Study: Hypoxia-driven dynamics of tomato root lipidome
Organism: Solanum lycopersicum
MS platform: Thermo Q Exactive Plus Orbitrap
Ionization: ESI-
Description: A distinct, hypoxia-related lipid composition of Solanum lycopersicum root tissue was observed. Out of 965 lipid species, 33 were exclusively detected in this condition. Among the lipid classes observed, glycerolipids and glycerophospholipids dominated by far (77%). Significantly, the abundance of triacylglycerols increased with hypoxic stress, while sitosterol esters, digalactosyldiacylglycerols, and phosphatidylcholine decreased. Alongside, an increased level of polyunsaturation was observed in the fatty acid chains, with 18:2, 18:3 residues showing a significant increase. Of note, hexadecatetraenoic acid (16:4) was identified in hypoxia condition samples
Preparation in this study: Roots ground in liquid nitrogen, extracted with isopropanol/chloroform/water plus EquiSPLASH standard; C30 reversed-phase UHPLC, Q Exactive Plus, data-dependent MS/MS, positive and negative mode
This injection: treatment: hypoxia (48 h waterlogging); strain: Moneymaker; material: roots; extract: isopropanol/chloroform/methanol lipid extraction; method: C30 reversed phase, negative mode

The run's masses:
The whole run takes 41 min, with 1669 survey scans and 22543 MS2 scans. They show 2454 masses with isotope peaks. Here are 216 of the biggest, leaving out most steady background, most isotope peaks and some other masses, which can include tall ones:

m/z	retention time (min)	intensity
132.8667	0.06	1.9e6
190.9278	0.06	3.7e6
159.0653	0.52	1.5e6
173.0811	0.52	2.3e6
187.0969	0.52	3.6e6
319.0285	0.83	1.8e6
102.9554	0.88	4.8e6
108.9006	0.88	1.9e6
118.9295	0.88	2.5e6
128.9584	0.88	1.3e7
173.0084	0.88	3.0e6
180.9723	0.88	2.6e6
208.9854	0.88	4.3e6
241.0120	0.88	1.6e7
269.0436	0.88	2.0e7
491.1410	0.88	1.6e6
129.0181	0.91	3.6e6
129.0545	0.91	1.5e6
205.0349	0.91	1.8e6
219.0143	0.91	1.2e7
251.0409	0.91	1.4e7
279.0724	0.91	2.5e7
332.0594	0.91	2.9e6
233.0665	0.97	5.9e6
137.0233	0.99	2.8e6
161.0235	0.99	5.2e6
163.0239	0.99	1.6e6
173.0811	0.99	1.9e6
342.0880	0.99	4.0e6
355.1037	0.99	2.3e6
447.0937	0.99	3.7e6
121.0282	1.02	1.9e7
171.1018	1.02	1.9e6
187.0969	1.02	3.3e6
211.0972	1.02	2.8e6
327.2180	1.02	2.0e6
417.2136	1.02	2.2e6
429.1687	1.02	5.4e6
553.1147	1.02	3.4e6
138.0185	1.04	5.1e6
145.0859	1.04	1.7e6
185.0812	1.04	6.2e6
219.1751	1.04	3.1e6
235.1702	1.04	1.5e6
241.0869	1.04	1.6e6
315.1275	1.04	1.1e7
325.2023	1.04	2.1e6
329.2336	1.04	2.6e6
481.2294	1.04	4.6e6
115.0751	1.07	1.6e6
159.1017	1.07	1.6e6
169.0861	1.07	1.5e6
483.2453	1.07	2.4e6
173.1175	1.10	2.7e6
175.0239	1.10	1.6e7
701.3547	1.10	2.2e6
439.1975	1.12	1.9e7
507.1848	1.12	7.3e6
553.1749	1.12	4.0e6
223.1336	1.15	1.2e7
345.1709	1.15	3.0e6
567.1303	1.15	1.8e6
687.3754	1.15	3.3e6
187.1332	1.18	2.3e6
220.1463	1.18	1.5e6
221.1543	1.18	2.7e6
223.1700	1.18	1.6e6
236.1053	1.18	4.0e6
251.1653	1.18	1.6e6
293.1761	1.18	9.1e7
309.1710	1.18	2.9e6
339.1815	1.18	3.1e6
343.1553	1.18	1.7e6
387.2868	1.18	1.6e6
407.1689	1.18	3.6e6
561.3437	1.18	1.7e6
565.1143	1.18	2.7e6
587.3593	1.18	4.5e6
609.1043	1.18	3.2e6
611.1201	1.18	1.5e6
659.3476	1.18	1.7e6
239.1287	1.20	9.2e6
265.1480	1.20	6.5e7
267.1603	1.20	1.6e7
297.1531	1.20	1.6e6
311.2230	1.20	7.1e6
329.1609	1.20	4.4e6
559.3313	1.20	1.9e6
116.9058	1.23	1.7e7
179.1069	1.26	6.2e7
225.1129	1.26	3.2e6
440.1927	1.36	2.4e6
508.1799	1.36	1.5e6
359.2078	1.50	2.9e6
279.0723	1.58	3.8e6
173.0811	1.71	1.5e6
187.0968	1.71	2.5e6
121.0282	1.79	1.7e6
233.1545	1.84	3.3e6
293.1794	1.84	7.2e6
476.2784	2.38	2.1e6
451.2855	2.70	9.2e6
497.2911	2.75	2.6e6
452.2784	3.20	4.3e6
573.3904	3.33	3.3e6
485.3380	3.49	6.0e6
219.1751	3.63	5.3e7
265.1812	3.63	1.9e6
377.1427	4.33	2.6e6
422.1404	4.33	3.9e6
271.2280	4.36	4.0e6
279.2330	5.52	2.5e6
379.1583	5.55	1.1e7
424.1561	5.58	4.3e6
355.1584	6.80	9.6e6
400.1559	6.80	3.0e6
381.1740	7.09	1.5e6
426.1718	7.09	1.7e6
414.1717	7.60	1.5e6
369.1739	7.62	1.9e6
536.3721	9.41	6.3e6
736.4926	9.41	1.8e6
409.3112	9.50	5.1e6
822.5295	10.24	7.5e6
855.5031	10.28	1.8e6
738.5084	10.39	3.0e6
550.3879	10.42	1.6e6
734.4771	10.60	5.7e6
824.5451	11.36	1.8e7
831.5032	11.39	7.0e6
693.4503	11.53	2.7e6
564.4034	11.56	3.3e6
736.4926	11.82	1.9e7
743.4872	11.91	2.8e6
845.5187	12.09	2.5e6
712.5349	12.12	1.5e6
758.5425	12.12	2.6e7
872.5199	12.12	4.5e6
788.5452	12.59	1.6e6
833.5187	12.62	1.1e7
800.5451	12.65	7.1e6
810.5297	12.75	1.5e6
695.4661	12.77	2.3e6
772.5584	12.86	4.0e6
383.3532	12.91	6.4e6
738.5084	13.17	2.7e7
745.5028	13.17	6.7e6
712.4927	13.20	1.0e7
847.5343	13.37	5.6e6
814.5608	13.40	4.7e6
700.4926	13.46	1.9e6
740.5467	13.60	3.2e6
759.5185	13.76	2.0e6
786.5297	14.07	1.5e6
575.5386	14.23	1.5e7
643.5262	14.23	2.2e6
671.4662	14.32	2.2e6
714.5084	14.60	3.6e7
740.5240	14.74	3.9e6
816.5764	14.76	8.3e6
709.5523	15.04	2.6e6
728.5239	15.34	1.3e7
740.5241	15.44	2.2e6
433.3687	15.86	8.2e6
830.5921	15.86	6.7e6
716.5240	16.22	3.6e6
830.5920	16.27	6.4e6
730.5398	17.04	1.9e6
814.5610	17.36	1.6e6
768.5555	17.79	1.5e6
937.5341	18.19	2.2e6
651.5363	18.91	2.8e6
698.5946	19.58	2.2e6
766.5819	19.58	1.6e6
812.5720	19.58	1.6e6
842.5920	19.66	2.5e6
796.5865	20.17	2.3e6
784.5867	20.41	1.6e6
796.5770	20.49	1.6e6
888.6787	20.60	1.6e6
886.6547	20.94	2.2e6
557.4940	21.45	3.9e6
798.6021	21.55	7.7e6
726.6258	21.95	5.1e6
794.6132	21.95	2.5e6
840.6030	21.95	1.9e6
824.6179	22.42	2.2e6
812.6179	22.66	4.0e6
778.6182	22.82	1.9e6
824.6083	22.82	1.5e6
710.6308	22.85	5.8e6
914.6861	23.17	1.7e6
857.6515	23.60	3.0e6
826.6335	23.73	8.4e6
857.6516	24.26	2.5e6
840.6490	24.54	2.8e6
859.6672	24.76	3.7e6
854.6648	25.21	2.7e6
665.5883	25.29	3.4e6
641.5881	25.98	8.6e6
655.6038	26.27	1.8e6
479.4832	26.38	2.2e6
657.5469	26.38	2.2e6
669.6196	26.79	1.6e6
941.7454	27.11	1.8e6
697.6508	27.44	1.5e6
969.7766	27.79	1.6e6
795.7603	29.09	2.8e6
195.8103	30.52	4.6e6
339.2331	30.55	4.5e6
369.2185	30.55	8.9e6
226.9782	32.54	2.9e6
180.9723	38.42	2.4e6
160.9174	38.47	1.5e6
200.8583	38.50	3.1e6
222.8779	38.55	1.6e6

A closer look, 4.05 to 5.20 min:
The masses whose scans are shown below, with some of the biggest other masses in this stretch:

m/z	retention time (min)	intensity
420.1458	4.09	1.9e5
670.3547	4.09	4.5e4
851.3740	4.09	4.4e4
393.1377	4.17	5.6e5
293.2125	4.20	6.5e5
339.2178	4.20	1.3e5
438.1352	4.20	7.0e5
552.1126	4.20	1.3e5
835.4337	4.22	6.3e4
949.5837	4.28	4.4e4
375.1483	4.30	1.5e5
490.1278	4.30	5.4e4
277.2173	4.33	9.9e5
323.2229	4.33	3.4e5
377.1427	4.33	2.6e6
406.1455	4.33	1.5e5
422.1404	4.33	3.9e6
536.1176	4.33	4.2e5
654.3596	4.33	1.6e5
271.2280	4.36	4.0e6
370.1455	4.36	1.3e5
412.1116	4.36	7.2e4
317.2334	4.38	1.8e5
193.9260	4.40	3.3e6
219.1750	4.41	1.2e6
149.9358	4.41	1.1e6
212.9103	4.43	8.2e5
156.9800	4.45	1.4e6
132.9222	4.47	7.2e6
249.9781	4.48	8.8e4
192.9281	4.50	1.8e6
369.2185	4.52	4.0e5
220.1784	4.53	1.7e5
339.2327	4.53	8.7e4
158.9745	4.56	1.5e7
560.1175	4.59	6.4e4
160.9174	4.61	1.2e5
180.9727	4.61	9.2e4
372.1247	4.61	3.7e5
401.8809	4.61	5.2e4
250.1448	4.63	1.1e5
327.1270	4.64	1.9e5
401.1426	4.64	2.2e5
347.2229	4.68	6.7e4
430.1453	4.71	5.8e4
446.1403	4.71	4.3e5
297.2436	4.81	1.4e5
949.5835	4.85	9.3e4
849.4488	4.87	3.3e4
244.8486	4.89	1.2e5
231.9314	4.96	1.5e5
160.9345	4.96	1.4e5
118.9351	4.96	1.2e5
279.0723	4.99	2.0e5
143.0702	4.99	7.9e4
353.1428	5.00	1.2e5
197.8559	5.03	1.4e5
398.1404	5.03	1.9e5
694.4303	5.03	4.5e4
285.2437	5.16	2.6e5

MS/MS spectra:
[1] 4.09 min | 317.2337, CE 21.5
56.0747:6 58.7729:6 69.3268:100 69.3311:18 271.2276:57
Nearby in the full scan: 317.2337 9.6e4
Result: The ion is C17H33O5-. This scan alone may not settle the call. Some main peaks are unassigned, so the spectrum may be mixed.

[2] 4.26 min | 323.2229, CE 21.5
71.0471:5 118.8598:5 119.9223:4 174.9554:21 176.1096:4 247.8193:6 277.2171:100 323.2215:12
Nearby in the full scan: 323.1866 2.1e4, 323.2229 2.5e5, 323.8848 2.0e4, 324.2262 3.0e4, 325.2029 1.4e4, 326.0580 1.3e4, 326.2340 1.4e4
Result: The ion is C19H31O4-.
Peak assignments: 323.2215 precursor; 277.2171 C18H29O2- loss of CH2O2

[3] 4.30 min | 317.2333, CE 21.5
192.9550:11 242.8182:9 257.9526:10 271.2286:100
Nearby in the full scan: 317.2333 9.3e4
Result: The ion is C17H33O5-.
Peak assignments: 271.2286 C16H31O3- loss of CH2O2

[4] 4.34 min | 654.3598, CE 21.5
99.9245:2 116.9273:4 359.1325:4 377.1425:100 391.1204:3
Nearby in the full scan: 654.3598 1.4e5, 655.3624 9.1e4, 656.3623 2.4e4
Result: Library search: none. Ranked ion formulas (unconfirmed): C44H48NO4-, score 0.22.

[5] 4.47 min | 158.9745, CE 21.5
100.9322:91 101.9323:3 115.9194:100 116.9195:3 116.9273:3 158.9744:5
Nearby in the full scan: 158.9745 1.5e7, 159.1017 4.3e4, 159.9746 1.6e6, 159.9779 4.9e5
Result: Reads as inorganic or metal-containing ion.

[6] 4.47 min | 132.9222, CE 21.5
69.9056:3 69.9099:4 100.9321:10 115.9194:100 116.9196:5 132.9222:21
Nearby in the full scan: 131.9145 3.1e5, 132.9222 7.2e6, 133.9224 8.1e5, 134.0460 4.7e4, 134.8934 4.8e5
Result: Reads as inorganic or metal-containing ion. This scan alone may not settle the call.

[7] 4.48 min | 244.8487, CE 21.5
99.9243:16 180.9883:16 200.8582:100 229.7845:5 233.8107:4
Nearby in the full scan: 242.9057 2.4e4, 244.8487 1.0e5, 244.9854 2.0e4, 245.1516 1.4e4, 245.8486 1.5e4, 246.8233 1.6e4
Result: Reads as inorganic or metal-containing ion. This scan alone may not settle the call.

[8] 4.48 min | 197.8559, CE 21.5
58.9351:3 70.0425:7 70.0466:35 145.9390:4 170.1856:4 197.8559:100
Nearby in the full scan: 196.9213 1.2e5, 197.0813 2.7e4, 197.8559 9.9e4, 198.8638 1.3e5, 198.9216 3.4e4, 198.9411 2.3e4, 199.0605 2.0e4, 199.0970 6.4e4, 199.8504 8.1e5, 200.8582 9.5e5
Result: Reads as inorganic or metal-containing ion. This scan alone may not settle the call.

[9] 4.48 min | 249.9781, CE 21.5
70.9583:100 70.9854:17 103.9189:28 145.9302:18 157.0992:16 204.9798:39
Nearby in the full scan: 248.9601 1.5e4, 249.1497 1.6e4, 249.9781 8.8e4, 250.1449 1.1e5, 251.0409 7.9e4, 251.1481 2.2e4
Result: Reads as inorganic or metal-containing ion. The spectrum may be mixed.

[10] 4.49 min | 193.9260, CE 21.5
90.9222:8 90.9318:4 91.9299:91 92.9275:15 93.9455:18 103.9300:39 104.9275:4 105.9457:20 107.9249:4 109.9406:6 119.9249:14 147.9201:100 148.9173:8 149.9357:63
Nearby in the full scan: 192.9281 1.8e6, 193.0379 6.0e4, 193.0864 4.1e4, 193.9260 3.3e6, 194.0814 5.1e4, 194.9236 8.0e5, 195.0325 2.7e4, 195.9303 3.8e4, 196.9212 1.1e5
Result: Reads as inorganic or metal-containing ion.

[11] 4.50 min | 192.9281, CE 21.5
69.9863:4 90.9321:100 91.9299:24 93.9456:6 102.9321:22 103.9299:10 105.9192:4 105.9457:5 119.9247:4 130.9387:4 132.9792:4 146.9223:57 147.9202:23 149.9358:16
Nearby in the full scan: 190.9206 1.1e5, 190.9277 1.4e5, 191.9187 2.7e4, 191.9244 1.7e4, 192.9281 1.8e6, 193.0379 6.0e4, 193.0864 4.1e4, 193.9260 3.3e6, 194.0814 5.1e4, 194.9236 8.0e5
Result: Reads as inorganic or metal-containing ion.

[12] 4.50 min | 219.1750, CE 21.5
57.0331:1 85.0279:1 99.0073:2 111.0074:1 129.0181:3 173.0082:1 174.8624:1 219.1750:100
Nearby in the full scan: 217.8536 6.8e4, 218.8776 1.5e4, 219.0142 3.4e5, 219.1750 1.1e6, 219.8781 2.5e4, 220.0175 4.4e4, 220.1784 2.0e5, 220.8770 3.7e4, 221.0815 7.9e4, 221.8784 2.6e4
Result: Reads as inorganic or metal-containing ion. This scan alone may not settle the call.

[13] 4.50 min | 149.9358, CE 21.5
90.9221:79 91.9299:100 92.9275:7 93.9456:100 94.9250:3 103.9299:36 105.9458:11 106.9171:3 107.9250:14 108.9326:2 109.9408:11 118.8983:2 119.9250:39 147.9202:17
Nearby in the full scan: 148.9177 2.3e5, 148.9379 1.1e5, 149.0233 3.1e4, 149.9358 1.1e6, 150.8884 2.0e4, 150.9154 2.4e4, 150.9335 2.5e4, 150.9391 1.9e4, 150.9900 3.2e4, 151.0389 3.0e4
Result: Reads as inorganic or metal-containing ion.

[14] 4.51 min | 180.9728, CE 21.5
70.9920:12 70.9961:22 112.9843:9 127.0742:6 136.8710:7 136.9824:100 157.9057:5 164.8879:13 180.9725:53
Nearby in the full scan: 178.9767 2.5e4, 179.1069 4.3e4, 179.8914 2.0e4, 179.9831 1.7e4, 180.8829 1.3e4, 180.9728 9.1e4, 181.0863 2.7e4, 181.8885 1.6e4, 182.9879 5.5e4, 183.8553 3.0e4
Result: Reads as inorganic or metal-containing ion.

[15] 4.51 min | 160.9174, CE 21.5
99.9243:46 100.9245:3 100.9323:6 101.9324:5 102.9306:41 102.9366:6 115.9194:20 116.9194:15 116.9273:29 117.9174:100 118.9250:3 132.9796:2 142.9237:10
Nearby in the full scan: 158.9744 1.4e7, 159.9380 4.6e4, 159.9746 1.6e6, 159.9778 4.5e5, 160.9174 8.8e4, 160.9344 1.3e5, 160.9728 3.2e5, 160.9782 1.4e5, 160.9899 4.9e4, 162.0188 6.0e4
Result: Reads as inorganic or metal-containing ion. The spectrum may be mixed.

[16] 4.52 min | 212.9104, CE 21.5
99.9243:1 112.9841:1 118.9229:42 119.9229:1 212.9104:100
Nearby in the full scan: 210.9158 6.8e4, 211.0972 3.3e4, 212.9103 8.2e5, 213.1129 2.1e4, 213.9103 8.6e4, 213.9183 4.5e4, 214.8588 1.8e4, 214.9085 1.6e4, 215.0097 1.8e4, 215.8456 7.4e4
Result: Reads as inorganic or metal-containing ion.

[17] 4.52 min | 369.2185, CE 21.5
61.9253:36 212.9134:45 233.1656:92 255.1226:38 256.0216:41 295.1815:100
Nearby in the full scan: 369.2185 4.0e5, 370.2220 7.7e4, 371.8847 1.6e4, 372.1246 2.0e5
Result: Tentative composition C22H29N2O3-. This scan alone may not settle the call.
Peak assignments: 295.1815 C19H23N2O- loss of C3H6O2; 233.1656 C14H21N2O-

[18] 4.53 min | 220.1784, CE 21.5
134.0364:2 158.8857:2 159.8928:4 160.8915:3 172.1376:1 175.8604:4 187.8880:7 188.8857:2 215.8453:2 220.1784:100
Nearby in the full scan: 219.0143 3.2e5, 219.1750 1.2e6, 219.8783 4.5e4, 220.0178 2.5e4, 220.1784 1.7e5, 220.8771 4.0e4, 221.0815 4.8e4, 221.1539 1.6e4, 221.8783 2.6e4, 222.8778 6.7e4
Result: Reads as inorganic or metal-containing ion.

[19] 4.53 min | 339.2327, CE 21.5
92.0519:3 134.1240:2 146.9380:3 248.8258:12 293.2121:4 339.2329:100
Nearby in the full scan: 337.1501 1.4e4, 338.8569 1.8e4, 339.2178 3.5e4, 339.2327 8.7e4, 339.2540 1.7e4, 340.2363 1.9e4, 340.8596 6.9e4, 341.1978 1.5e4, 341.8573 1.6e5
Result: The ion is C23H31O2-. This scan alone may not settle the call.

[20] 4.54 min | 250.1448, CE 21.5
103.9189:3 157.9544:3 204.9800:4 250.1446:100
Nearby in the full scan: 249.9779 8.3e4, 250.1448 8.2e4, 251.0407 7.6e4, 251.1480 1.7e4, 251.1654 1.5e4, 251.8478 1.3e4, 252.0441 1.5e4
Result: Reads as inorganic or metal-containing ion. This scan alone may not settle the call. The spectrum may be mixed.

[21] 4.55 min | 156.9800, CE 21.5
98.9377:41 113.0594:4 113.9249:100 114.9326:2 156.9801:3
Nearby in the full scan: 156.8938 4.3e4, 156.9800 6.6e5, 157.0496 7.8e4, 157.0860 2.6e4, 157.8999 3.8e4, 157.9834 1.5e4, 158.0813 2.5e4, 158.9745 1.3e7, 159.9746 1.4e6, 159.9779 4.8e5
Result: Reads as inorganic or metal-containing ion.

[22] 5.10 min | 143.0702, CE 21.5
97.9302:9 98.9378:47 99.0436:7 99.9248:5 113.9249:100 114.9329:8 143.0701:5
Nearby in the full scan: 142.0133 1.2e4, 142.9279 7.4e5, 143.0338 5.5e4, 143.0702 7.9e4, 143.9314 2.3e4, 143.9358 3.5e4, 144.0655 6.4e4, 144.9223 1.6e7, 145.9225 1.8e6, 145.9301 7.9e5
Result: Reads as inorganic or metal-containing ion. The spectrum may be mixed.

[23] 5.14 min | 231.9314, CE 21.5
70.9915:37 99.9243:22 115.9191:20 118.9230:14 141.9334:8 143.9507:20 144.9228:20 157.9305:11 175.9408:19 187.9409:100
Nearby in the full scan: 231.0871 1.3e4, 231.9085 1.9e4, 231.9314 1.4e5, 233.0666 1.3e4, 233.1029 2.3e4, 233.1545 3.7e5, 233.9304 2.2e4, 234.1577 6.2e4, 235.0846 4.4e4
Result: Reads as inorganic or metal-containing ion.

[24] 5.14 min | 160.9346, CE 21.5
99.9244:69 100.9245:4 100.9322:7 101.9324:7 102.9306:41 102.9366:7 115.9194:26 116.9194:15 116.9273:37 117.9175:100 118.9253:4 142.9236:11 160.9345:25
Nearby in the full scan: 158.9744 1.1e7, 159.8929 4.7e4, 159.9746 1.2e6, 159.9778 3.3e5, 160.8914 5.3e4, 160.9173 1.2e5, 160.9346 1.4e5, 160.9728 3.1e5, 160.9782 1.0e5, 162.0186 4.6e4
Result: Reads as inorganic or metal-containing ion. The spectrum may be mixed.

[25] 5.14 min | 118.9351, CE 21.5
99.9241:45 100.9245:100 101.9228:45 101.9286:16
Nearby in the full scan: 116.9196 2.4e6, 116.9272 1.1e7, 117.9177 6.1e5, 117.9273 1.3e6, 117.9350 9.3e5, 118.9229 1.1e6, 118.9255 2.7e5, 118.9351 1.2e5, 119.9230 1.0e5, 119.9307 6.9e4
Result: Reads as inorganic or metal-containing ion. This scan alone may not settle the call. The spectrum may be mixed.

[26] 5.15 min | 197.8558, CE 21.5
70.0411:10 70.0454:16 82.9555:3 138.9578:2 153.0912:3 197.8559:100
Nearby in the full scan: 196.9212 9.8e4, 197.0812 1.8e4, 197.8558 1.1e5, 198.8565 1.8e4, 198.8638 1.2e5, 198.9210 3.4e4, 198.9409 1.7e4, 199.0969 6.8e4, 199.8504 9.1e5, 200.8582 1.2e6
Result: Reads as inorganic or metal-containing ion. This scan alone may not settle the call.

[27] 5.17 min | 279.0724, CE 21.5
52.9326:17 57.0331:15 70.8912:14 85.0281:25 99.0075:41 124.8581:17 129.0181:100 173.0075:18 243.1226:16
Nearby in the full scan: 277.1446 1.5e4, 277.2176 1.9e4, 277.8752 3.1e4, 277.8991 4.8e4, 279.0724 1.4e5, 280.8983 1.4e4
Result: The ion is C10H15O9-.

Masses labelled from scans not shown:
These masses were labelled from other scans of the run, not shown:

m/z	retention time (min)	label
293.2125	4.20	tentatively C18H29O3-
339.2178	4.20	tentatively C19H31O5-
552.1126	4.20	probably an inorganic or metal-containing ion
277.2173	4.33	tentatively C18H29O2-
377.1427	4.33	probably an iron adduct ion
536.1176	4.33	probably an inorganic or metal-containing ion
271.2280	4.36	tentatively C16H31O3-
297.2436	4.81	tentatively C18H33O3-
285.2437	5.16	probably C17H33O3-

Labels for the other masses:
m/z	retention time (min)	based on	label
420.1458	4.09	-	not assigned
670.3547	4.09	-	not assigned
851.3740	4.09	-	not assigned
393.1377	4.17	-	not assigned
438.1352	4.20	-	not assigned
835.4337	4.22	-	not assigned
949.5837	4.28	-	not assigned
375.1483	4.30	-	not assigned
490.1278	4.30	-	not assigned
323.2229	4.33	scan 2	C19H31O4-
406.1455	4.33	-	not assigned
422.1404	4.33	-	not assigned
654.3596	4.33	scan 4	not assigned
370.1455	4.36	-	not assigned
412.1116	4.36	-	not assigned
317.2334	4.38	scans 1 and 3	probably C17H33O5- (the spectrum may be mixed)
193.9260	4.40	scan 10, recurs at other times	probably an inorganic or metal-containing ion (perhaps background, or a peak's tail)
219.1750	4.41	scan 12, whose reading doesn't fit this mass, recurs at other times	not assigned (perhaps background, or a peak's tail)
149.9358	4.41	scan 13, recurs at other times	probably an inorganic or metal-containing ion (perhaps background, or a peak's tail)
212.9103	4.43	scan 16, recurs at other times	probably an inorganic or metal-containing ion (perhaps background, or a peak's tail)
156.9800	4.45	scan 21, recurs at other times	probably an inorganic or metal-containing ion (perhaps background, or a peak's tail)
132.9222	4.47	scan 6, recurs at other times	probably an inorganic or metal-containing ion (perhaps background, or a peak's tail)
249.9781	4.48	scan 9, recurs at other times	probably an inorganic or metal-containing ion (perhaps background, or a peak's tail)
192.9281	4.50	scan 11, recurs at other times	probably an inorganic or metal-containing ion (perhaps background, or a peak's tail)
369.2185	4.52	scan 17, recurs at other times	tentatively C22H29N2O3- (perhaps background, or a peak's tail)
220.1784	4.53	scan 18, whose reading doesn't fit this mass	not assigned
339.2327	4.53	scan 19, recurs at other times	probably C23H31O2- (perhaps background, or a peak's tail)
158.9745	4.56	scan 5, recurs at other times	probably an inorganic or metal-containing ion (perhaps background, or a peak's tail)
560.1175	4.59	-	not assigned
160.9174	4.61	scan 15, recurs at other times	probably an inorganic or metal-containing ion (perhaps background, or a peak's tail)
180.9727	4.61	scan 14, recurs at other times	probably an inorganic or metal-containing ion (perhaps background, or a peak's tail)
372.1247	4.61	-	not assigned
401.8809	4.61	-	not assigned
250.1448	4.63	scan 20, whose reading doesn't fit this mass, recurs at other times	not assigned (perhaps background, or a peak's tail)
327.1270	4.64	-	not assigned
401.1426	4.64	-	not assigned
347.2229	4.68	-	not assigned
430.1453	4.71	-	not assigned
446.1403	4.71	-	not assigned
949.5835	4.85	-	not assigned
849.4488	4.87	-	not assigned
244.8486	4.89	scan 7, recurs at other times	probably an inorganic or metal-containing ion (perhaps background, or a peak's tail)
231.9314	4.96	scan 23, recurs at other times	probably an inorganic or metal-containing ion (perhaps background, or a peak's tail)
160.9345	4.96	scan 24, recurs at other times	probably an inorganic or metal-containing ion (perhaps background, or a peak's tail)
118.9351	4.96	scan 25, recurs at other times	probably an inorganic or metal-containing ion (perhaps background, or a peak's tail)
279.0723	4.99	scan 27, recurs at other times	probably C10H15O9- (perhaps background, or a peak's tail)
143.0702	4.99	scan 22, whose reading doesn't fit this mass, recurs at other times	not assigned (perhaps background, or a peak's tail)
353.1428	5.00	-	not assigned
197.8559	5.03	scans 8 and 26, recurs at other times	probably an inorganic or metal-containing ion (perhaps background, or a peak's tail)
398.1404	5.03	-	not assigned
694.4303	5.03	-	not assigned